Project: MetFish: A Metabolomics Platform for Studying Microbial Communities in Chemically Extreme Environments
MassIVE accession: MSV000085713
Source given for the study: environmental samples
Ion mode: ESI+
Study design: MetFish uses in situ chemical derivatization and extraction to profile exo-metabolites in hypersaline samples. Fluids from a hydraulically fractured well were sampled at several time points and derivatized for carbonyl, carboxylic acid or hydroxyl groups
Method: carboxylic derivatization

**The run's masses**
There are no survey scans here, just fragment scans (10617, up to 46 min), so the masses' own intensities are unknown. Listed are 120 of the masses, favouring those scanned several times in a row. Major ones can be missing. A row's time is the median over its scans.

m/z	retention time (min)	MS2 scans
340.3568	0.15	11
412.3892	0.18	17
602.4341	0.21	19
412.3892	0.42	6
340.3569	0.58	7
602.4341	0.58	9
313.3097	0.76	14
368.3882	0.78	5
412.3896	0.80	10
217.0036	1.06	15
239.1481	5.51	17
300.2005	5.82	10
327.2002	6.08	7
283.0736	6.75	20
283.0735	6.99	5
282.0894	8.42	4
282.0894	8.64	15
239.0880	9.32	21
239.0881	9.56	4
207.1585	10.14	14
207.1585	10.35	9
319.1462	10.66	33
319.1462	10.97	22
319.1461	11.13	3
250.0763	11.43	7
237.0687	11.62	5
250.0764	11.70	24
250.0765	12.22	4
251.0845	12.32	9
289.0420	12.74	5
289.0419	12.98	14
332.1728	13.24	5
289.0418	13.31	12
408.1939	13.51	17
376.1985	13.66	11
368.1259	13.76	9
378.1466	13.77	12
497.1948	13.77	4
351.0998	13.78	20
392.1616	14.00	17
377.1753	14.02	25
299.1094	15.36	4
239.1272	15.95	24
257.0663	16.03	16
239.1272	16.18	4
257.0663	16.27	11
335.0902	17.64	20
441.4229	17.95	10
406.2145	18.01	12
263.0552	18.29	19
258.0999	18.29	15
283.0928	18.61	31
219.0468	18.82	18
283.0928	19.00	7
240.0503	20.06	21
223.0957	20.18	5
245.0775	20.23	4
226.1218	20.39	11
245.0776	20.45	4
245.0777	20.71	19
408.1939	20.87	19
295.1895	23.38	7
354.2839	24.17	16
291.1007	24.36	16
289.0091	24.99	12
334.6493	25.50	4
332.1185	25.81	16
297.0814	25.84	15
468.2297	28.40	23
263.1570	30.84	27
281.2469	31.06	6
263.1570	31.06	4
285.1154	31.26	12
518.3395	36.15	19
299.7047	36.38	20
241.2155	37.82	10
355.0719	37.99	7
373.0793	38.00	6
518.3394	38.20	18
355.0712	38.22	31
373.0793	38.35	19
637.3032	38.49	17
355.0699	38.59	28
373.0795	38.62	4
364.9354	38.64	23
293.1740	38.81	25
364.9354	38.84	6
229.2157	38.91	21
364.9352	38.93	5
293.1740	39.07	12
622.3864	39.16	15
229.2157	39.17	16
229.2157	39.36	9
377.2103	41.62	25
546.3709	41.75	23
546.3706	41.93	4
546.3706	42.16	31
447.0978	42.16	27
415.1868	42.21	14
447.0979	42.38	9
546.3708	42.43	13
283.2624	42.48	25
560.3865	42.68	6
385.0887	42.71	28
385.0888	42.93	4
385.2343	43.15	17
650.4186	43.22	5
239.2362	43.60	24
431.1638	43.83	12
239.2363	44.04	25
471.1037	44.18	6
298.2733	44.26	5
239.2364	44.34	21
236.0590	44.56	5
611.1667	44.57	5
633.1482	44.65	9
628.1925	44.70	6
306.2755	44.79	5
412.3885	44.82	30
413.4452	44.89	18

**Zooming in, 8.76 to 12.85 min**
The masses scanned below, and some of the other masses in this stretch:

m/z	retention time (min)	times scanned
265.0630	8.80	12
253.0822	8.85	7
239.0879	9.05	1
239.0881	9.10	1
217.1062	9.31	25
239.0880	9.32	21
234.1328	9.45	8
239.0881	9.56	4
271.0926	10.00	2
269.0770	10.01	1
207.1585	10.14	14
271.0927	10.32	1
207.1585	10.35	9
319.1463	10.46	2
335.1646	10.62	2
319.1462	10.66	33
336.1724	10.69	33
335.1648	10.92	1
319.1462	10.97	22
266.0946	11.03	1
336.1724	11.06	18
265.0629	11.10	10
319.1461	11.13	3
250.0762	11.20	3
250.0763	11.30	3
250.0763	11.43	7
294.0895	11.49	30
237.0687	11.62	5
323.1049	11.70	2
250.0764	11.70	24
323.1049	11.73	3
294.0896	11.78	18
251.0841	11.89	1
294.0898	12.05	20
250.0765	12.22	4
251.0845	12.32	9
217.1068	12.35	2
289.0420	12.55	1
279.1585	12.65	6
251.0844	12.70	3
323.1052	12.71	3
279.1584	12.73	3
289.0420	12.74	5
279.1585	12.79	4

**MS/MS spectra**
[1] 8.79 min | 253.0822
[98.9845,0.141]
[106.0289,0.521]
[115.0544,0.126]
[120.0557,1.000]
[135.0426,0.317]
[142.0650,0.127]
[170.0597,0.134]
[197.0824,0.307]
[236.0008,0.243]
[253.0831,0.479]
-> Ion C12H9N6O+, likely [M+H]+ of C12H8N6O; structure open.
Ranked candidates for C12H8N6O [M+H]+:
1-(benzotriazol-1-yloxy)benzotriazole, c1ccc2c(c1)nnn2On1nnc2ccccc21, p=25%
5-(2H-benzotriazol-5-yloxy)-2H-benzotriazole, c1cc2n[nH]nc2cc1Oc1ccc2n[nH]nc2c1, p=5%
something else, p=70%
Peaks:
106.0289: C6H4NO+
120.0557: C6H6N3+
135.0426: C6H5N3O+•
197.0824: C11H9N4+ loss of CN2O
253.0831: C12H9N6O+ precursor

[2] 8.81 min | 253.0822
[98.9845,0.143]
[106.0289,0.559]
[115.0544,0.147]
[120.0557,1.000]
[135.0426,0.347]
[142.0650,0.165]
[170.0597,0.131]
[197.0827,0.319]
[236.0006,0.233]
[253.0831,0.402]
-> Ion C12H9N6O+, likely [M+H]+ of C12H8N6O; structure open. Likely class: Benzotriazoles.
Ranked candidates for C12H8N6O [M+H]+:
1-(benzotriazol-1-yloxy)benzotriazole, c1ccc2c(c1)nnn2On1nnc2ccccc21, p=25%
5-(2H-benzotriazol-5-yloxy)-2H-benzotriazole, c1cc2n[nH]nc2cc1Oc1ccc2n[nH]nc2c1, p=5%
something else, p=70%
Peaks:
106.0289: C6H4NO+
120.0557: C6H6N3+
197.0827: C11H9N4+ loss of CN2O
253.0831: C12H9N6O+ precursor

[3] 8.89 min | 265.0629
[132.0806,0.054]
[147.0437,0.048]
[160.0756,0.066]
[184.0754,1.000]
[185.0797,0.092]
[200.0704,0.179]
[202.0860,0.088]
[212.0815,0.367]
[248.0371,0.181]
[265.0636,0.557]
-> Neutral losses: NH3 to 248.0371. Small ions: 132.0806 C9H10N+.

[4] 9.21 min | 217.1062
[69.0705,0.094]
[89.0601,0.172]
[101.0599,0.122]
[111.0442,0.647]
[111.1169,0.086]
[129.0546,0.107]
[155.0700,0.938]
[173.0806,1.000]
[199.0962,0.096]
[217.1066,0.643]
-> Composition C10H17O5+; not identified further.
Peaks:
69.0705: C5H9+
89.0601: C4H9O2+
101.0599: C5H9O2+
111.0442: C6H7O2+
111.1169: C8H15+
129.0546: C6H9O3+ loss of C4H8O2
155.0700: C8H11O3+ loss of C2H6O2
173.0806: C8H13O4+ loss of C2H4O
199.0962: C10H15O4+ loss of H2O
217.1066: C10H17O5+ precursor

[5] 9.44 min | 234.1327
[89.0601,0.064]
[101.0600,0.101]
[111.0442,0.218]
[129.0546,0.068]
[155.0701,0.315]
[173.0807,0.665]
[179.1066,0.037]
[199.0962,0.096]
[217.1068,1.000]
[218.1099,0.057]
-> Composition C10H20NO5+; not identified further.
Peaks:
89.0601: C4H9O2+
101.0600: C5H9O2+
111.0442: C6H7O2+
129.0546: C6H9O3+
155.0701: C8H11O3+
173.0807: C8H13O4+ loss of C2H7NO
199.0962: C10H15O4+ loss of H2O + NH3
217.1068: C10H17O5+ loss of NH3

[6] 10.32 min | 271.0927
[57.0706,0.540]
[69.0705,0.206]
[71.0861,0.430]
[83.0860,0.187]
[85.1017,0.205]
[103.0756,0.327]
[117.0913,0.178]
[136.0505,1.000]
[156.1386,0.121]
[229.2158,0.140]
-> Composition C12H11N6O2+; not identified further. This ion alone may not settle the call.

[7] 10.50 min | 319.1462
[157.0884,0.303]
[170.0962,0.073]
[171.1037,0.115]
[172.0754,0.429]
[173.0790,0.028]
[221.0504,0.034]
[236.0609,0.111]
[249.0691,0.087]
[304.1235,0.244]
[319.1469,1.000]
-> Ion C17H23N2O2S+, likely [M+H]+ of C17H22N2O2S; structure open. Likely class: Naphthalenes.
Peaks:
157.0884: C11H11N+•
170.0962: C12H12N+
171.1037: C12H13N+•
172.0754: C11H10NO+
236.0609: C11H12N2O2S+•
249.0691: C12H13N2O2S+ loss of C5H10
304.1235: C16H20N2O2S+•
319.1469: C17H23N2O2S+ precursor

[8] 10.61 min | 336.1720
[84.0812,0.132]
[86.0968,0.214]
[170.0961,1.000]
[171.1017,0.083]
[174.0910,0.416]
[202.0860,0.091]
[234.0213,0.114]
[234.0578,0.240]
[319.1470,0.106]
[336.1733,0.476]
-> C17H25N3O2S, seen as [M+H]+; assigned to Dansylcadaverine, CN(C)c1cccc2c(S(=O)(=O)NCCCCCN)cccc12. Likely class: Naphthalenes.
Ranked candidates for C17H25N3O2S [M+H]+:
Dansylcadaverine, CN(C)c1cccc2c(S(=O)(=O)NCCCCCN)cccc12, p=99%
something else, p=1%
Peaks:
84.0812: C5H10N+
86.0968: C5H12N+ (piece *CCCCCN)
170.0961: C12H12N+ (piece *c1cccc2c(N(C)C)cccc12)
174.0910: C11H12NO+
202.0860: C12H12NO2+
234.0578: C12H12NO2S+ (piece *S(=O)(=O)c1cccc2c(N(C)C)cccc12)
319.1470: C17H23N2O2S+ loss of NH3
336.1733: C17H26N3O2S+ precursor

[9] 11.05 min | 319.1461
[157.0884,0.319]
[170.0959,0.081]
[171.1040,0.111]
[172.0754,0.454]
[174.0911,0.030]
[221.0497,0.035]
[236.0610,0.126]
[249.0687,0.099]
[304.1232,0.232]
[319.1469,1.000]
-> Ion C17H23N2O2S+, likely [M+H]+ of C17H22N2O2S; structure open. Likely class: Naphthalenes.
Peaks:
157.0884: C11H11N+•
170.0959: C12H12N+
171.1040: C12H13N+•
172.0754: C11H10NO+
174.0911: C11H12NO+
236.0610: C11H12N2O2S+•
319.1469: C17H23N2O2S+ precursor

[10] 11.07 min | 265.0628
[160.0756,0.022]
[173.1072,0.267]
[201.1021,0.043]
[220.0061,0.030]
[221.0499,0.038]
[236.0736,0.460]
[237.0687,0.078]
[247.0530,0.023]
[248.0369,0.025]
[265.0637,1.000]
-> Ion formula probably C12H13N2O3S+.

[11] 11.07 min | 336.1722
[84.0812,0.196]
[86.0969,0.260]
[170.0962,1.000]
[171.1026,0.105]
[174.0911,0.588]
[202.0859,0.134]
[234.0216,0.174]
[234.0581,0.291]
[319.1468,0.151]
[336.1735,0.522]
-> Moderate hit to Dansylcadaverine, CN(C)c1cccc2c(S(=O)(=O)NCCCCCN)cccc12; C17H25N3O2S as [M+H]+. The formula is firmer than the structure. Compound class: Benzenoids > Naphthalenes.
Peaks:
84.0812: C5H10N+
86.0969: C5H12N+
170.0962: C12H12N+
174.0911: C11H12NO+
234.0581: C12H12NO2S+
336.1735: C17H26N3O2S+ precursor

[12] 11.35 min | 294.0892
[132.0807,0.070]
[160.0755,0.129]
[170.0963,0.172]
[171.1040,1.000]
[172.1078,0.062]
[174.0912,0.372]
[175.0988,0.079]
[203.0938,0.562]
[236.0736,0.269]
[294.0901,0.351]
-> Ion C13H16N3O3S+, likely [M+H]+ of C13H15N3O3S; structure open. Likely class: Naphthalenes.
Ranked candidates for C13H15N3O3S [M+H]+:
CN(C)c1cccc2c(S(=O)(=O)NNC=O)cccc12 (in silico), p=13%
something else, p=87%
Peaks:
132.0807: C9H10N+
160.0755: C10H10NO+
170.0963: C12H12N+
171.1040: C12H13N+•
174.0912: C11H12NO+
203.0938: C12H13NO2+•
236.0736: C12H14NO2S+ loss of CH2N2O
294.0901: C13H16N3O3S+ precursor

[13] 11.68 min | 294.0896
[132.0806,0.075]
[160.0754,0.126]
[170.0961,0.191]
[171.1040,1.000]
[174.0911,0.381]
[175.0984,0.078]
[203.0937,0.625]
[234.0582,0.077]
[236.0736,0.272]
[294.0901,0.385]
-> Ion C13H16N3O3S+, likely [M+H]+ of C13H15N3O3S; structure open. Likely class: Naphthalenes.
Ranked candidates for C13H15N3O3S [M+H]+:
CN(C)c1cccc2c(S(=O)(=O)NNC=O)cccc12 (in silico), p=13%
something else, p=87%
Peaks:
132.0806: C9H10N+
160.0754: C10H10NO+
170.0961: C12H12N+
171.1040: C12H13N+•
174.0911: C11H12NO+
203.0937: C12H13NO2+•
234.0582: C12H12NO2S+ loss of CH4N2O
236.0736: C12H14NO2S+ loss of CH2N2O
294.0901: C13H16N3O3S+ precursor

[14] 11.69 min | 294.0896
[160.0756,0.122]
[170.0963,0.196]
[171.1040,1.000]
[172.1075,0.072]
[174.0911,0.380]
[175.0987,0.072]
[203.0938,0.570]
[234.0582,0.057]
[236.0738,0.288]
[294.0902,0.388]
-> Ion C13H16N3O3S+, likely [M+H]+ of C13H15N3O3S; structure open. Likely class: Naphthalenes.
Ranked candidates for C13H15N3O3S [M+H]+:
CN(C)c1cccc2c(S(=O)(=O)NNC=O)cccc12 (in silico), p=13%
something else, p=87%
Peaks:
160.0756: C10H10NO+
170.0963: C12H12N+
171.1040: C12H13N+•
174.0911: C11H12NO+
203.0938: C12H13NO2+•
234.0582: C12H12NO2S+ loss of CH4N2O
236.0738: C12H14NO2S+ loss of CH2N2O
294.0902: C13H16N3O3S+ precursor

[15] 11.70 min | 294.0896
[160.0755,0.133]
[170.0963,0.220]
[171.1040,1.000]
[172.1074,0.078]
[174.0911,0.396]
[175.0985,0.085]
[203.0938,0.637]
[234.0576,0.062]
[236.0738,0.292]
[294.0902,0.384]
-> Ion C13H16N3O3S+, likely [M+H]+ of C13H15N3O3S; structure open. Likely class: Naphthalenes.
Ranked candidates for C13H15N3O3S [M+H]+:
CN(C)c1cccc2c(S(=O)(=O)NNC=O)cccc12 (in silico), p=13%
something else, p=87%
Peaks:
160.0755: C10H10NO+
170.0963: C12H12N+
171.1040: C12H13N+•
174.0911: C11H12NO+
203.0938: C12H13NO2+•
236.0738: C12H14NO2S+ loss of CH2N2O
294.0902: C13H16N3O3S+ precursor

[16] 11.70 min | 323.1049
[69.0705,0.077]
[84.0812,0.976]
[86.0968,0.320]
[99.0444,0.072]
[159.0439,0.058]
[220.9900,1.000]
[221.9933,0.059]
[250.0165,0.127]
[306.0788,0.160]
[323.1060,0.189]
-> Ion C15H19N2O4S+, likely [M+H]+ of C15H18N2O4S; structure open.
Peaks:
69.0705: C5H9+
84.0812: C5H10N+
86.0968: C5H12N+
99.0444: C5H7O2+
159.0439: C10H7O2+
250.0165: C11H8NO4S+ loss of C4H11N
323.1060: C15H19N2O4S+ precursor

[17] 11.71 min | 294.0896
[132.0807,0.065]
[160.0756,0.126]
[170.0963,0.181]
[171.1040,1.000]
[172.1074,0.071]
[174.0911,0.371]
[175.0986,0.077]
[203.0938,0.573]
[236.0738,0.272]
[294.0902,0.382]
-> Ion C13H16N3O3S+, likely [M+H]+ of C13H15N3O3S; structure open.
Ranked candidates for C13H15N3O3S [M+H]+:
CN(C)c1cccc2c(S(=O)(=O)NNC=O)cccc12 (in silico), p=13%
something else, p=87%
Peaks:
132.0807: C9H10N+
160.0756: C10H10NO+
170.0963: C12H12N+
171.1040: C12H13N+•
174.0911: C11H12NO+
203.0938: C12H13NO2+•
236.0738: C12H14NO2S+ loss of CH2N2O
294.0902: C13H16N3O3S+ precursor

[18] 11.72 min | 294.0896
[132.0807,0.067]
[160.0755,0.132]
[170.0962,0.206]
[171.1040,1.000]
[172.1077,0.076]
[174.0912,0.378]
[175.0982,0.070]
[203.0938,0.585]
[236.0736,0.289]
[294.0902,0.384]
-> Ion C13H16N3O3S+, likely [M+H]+ of C13H15N3O3S; structure open.
Ranked candidates for C13H15N3O3S [M+H]+:
CN(C)c1cccc2c(S(=O)(=O)NNC=O)cccc12 (in silico), p=13%
something else, p=87%
Peaks:
132.0807: C9H10N+
160.0755: C10H10NO+
170.0962: C12H12N+
171.1040: C12H13N+•
174.0912: C11H12NO+
203.0938: C12H13NO2+•
236.0736: C12H14NO2S+ loss of CH2N2O
294.0902: C13H16N3O3S+ precursor

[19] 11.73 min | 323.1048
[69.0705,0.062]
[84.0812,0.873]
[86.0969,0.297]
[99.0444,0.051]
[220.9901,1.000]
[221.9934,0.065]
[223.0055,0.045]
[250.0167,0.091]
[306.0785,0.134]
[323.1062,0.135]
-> Ion C15H19N2O4S+, likely [M+H]+ of C15H18N2O4S; structure open.
Peaks:
69.0705: C5H9+
84.0812: C5H10N+
86.0969: C5H12N+
99.0444: C5H7O2+
223.0055: C10H7O4S+
250.0167: C11H8NO4S+ loss of C4H11N
323.1062: C15H19N2O4S+ precursor

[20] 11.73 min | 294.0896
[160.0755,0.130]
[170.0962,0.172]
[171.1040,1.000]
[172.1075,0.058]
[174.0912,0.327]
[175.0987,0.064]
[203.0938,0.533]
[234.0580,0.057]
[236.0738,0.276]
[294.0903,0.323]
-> Ion C13H16N3O3S+, likely [M+H]+ of C13H15N3O3S; structure open. Likely class: Naphthalenes.
Ranked candidates for C13H15N3O3S [M+H]+:
CN(C)c1cccc2c(S(=O)(=O)NNC=O)cccc12 (in silico), p=13%
something else, p=87%
Peaks:
160.0755: C10H10NO+
170.0962: C12H12N+
171.1040: C12H13N+•
174.0912: C11H12NO+
203.0938: C12H13NO2+•
234.0580: C12H12NO2S+ loss of CH4N2O
236.0738: C12H14NO2S+ loss of CH2N2O
294.0903: C13H16N3O3S+ precursor

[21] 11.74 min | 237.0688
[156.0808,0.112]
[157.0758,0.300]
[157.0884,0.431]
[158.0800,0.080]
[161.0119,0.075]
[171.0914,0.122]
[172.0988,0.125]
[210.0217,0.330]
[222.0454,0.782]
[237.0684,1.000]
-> Ion C11H13N2O2S+, likely [M+H]+ of C11H12N2O2S; structure open.
Ranked candidates for C11H12N2O2S [M+H]+:
5-(methylamino)naphthalene-1-sulfonamide, CNc1cccc2c(S(N)(=O)=O)cccc12 (in silico), p=15%
something else, p=85%
Peaks:
156.0808: C11H10N+ loss of H3NO2S
157.0758: C10H9N2+ loss of CH4O2S
157.0884: C11H11N+•
171.0914: C11H11N2+ loss of H2O2S
222.0454: C10H10N2O2S+•
237.0684: C11H13N2O2S+ precursor

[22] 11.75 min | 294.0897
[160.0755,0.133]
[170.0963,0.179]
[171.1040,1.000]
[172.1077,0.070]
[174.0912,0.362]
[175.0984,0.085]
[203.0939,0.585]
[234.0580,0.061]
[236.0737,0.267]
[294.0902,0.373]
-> Ion C13H16N3O3S+, likely [M+H]+ of C13H15N3O3S; structure open.
Ranked candidates for C13H15N3O3S [M+H]+:
CN(C)c1cccc2c(S(=O)(=O)NNC=O)cccc12 (in silico), p=13%
something else, p=87%
Peaks:
160.0755: C10H10NO+
170.0963: C12H12N+
171.1040: C12H13N+•
174.0912: C11H12NO+
203.0939: C12H13NO2+•
234.0580: C12H12NO2S+ loss of CH4N2O
236.0737: C12H14NO2S+ loss of CH2N2O
294.0902: C13H16N3O3S+ precursor

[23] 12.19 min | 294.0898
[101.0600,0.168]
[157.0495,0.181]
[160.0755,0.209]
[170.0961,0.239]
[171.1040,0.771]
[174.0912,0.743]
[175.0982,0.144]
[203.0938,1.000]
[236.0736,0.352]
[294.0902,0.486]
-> Ion C13H16N3O3S+, likely [M+H]+ of C13H15N3O3S; structure open. Likely class: Naphthalenes.
Ranked candidates for C13H15N3O3S [M+H]+:
CN(C)c1cccc2c(S(=O)(=O)NNC=O)cccc12 (in silico), p=13%
something else, p=87%
Peaks:
101.0600: C5H9O2+
157.0495: C5H7N3O3+•
160.0755: C10H10NO+
170.0961: C12H12N+
171.1040: C12H13N+•
174.0912: C11H12NO+
203.0938: C12H13NO2+•
236.0736: C12H14NO2S+ loss of CH2N2O
294.0902: C13H16N3O3S+ precursor

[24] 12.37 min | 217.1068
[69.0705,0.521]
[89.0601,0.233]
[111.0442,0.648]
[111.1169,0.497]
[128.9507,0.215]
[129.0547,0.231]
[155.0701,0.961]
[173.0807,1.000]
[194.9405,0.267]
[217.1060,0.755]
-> [M+H]+ of C10H16O5; a weak lead is Lactone G (AA-DEG), O=C1CCCCC(=O)OCCOCCO1 or something close to it.
Ranked candidates:
Lactone G (AA-DEG), O=C1CCCCC(=O)OCCOCCO1 as [M+H]+, p=32%
bis(2-hydroxyethyl) hexanedioate, O=C(CCCCC(=O)OCCO)OCCO as [M+H-H2O]+, p=7%
6-[2-(2-hydroxyethoxy)ethoxy]-6-oxohexanoic acid, O=C(O)CCCCC(=O)OCCOCCO as [M+H-H2O]+, p=6%
something else, p=55%
Peaks:
69.0705: C5H9+
89.0601: C4H9O2+
111.0442: C6H7O2+
111.1169: C8H15+
129.0547: C6H9O3+ loss of C4H8O2
155.0701: C8H11O3+ loss of C2H6O2
173.0807: C8H13O4+ loss of C2H4O
217.1060: C10H17O5+ precursor

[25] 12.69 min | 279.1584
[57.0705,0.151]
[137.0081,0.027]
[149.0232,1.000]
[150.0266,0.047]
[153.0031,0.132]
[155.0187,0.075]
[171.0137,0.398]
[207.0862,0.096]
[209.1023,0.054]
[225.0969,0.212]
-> Ion C16H23O4+, likely [M+H]+ of C16H22O4; structure open. Likely class: Benzene and substituted derivatives.
Peaks:
57.0705: C4H9+
149.0232: C8H5O3+

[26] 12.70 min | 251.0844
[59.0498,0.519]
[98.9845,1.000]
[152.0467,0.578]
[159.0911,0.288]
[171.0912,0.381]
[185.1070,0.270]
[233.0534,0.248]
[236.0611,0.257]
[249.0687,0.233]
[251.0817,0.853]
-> Composition C12H15N2O2S+; not identified further. This scan alone may not settle the call.

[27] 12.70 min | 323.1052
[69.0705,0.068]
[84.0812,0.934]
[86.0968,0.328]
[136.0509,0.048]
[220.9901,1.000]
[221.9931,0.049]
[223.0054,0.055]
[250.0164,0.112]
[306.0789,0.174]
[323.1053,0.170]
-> Ion C15H19N2O4S+, likely [M+H]+ of C15H18N2O4S; structure open.
Peaks:
69.0705: C5H9+
84.0812: C5H10N+
86.0968: C5H12N+
223.0054: C10H7O4S+
250.0164: C11H8NO4S+ loss of C4H11N
323.1053: C15H19N2O4S+ precursor

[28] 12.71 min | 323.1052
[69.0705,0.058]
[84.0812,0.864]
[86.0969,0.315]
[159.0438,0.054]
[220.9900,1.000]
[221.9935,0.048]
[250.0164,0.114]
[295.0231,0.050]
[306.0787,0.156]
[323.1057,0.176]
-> Ion C15H19N2O4S+, likely [M+H]+ of C15H18N2O4S; structure open.
Peaks:
69.0705: C5H9+
84.0812: C5H10N+
86.0969: C5H12N+
159.0438: C10H7O2+
250.0164: C11H8NO4S+ loss of C4H11N
323.1057: C15H19N2O4S+ precursor

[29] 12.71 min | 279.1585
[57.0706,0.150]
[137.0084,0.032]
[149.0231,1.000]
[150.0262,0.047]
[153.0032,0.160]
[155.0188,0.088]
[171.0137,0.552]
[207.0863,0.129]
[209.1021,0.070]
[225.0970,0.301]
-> Ion C16H23O4+, likely [M+H]+ of C16H22O4; structure open. Likely class: Benzene and substituted derivatives.
Peaks:
57.0706: C4H9+
149.0231: C8H5O3+

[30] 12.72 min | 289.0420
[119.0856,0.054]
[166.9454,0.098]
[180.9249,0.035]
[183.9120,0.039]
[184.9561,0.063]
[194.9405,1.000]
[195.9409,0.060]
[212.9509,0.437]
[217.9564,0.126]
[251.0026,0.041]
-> Likely inorganic or metal-containing ion.

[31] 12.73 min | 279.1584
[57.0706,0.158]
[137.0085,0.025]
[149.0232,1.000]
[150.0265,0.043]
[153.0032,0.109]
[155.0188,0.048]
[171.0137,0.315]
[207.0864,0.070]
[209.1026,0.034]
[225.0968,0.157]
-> Ion C16H23O4+, likely [M+H]+ of C16H22O4; structure open. Likely class: Benzene and substituted derivatives.
Peaks:
57.0706: C4H9+
149.0232: C8H5O3+

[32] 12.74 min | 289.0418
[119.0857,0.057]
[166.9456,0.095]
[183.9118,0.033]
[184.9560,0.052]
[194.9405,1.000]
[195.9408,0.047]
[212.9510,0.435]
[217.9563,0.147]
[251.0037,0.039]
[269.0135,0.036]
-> Likely inorganic or metal-containing ion.

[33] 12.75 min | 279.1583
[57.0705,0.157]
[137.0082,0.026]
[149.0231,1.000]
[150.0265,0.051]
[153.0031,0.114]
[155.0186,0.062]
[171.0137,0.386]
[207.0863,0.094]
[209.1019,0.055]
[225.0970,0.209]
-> Ion C16H23O4+, likely [M+H]+ of C16H22O4; structure open. Likely class: Benzene and substituted derivatives.
Peaks:
57.0705: C4H9+
149.0231: C8H5O3+

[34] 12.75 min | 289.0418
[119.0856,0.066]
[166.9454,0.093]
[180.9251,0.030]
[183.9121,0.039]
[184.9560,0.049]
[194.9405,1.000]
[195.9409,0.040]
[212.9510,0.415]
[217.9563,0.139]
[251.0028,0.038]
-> Likely inorganic or metal-containing ion.

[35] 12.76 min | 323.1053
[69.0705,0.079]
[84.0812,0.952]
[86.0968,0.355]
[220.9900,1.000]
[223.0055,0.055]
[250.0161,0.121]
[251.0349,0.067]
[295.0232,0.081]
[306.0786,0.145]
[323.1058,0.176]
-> Ion C15H19N2O4S+, likely [M+H]+ of C15H18N2O4S; structure open.
Peaks:
69.0705: C5H9+
84.0812: C5H10N+
86.0968: C5H12N+
223.0055: C10H7O4S+
323.1058: C15H19N2O4S+ precursor

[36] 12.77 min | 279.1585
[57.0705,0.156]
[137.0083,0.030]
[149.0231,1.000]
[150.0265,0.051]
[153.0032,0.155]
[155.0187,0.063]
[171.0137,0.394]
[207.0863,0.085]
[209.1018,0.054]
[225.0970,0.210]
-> Ion C16H23O4+, likely [M+H]+ of C16H22O4; structure open.
Peaks:
57.0705: C4H9+
149.0231: C8H5O3+

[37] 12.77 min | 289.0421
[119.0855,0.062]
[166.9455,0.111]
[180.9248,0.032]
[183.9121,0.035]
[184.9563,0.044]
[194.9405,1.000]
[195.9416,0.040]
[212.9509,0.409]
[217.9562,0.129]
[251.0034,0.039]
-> Likely inorganic or metal-containing ion.

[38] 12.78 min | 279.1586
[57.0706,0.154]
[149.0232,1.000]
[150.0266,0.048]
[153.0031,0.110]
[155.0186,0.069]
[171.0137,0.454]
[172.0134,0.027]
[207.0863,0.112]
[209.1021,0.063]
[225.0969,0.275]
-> Ion C16H23O4+, likely [M+H]+ of C16H22O4; structure open. Likely class: Benzene and substituted derivatives.
Peaks:
57.0706: C4H9+
149.0232: C8H5O3+

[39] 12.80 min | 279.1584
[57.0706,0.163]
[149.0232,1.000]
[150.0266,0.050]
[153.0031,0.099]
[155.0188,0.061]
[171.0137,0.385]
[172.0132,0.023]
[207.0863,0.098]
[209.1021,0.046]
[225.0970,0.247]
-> Ion C16H23O4+, likely [M+H]+ of C16H22O4; structure open. Likely class: Benzene and substituted derivatives.
Peaks:
57.0706: C4H9+
149.0232: C8H5O3+

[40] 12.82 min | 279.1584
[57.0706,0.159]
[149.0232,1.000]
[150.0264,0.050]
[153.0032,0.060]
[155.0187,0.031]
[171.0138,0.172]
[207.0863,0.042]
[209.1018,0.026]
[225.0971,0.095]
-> Ion C16H23O4+, likely [M+H]+ of C16H22O4; structure open. Likely class: Benzene and substituted derivatives.
Peaks:
57.0706: C4H9+
149.0232: C8H5O3+

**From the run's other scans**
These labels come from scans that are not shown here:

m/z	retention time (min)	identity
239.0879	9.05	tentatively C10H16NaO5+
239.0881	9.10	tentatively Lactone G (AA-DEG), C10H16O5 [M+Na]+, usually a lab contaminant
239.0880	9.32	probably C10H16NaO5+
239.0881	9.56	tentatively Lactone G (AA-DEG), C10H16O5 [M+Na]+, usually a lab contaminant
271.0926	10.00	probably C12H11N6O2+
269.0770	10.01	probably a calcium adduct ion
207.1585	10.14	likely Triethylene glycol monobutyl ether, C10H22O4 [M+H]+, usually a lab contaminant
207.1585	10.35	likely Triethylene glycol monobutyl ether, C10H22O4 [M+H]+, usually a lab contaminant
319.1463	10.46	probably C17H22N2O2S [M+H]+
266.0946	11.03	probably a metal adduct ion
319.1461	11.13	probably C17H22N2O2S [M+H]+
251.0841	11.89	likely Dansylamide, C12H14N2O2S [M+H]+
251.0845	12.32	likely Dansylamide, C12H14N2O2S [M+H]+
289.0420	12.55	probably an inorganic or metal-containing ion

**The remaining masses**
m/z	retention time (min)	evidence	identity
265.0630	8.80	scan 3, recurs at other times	not assigned (perhaps background, or a peak's tail)
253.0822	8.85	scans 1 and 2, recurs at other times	probably C12H8N6O [M+H]+ (perhaps background, or a peak's tail)
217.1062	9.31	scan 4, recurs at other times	C10H17O5+ (perhaps background, or a peak's tail)
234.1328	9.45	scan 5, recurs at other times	C10H20NO5+ (perhaps background, or a peak's tail)
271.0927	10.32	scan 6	probably C12H11N6O2+
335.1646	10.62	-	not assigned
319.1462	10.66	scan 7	probably C17H22N2O2S [M+H]+
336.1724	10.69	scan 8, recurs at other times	Dansylcadaverine, C17H25N3O2S [M+H]+ (perhaps background, or a peak's tail)
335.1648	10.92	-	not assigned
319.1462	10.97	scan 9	probably C17H22N2O2S [M+H]+
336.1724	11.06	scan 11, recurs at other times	tentatively Dansylcadaverine or an isomer, C17H25N3O2S [M+H]+ (perhaps background, or a peak's tail)
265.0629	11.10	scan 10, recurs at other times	tentatively C12H13N2O3S+ (perhaps background, or a peak's tail)
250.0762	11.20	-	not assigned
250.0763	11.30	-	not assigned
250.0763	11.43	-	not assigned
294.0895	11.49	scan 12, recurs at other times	probably C13H15N3O3S [M+H]+ (perhaps background, or a peak's tail)
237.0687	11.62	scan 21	probably C11H12N2O2S [M+H]+
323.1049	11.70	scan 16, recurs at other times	probably C15H18N2O4S [M+H]+ (perhaps background, or a peak's tail)
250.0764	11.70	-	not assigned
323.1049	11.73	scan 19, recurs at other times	probably C15H18N2O4S [M+H]+ (perhaps background, or a peak's tail)
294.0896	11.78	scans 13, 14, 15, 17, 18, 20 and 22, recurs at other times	probably C13H15N3O3S [M+H]+ (perhaps background, or a peak's tail)
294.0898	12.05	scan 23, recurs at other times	probably C13H15N3O3S [M+H]+ (perhaps background, or a peak's tail)
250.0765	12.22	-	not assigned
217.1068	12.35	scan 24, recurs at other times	tentatively Lactone G (AA-DEG) or an isomer, C10H16O5 [M+H]+, usually a lab contaminant (perhaps background, or a peak's tail)
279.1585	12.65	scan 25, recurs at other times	probably C16H22O4 [M+H]+ (perhaps background, or a peak's tail)
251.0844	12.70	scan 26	probably C12H15N2O2S+
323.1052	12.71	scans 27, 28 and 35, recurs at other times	probably C15H18N2O4S [M+H]+ (perhaps background, or a peak's tail)
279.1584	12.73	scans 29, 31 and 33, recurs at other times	probably C16H22O4 [M+H]+ (perhaps background, or a peak's tail)
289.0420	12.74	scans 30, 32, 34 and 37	probably an inorganic or metal-containing ion
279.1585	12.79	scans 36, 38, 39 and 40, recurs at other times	probably C16H22O4 [M+H]+ (perhaps background, or a peak's tail)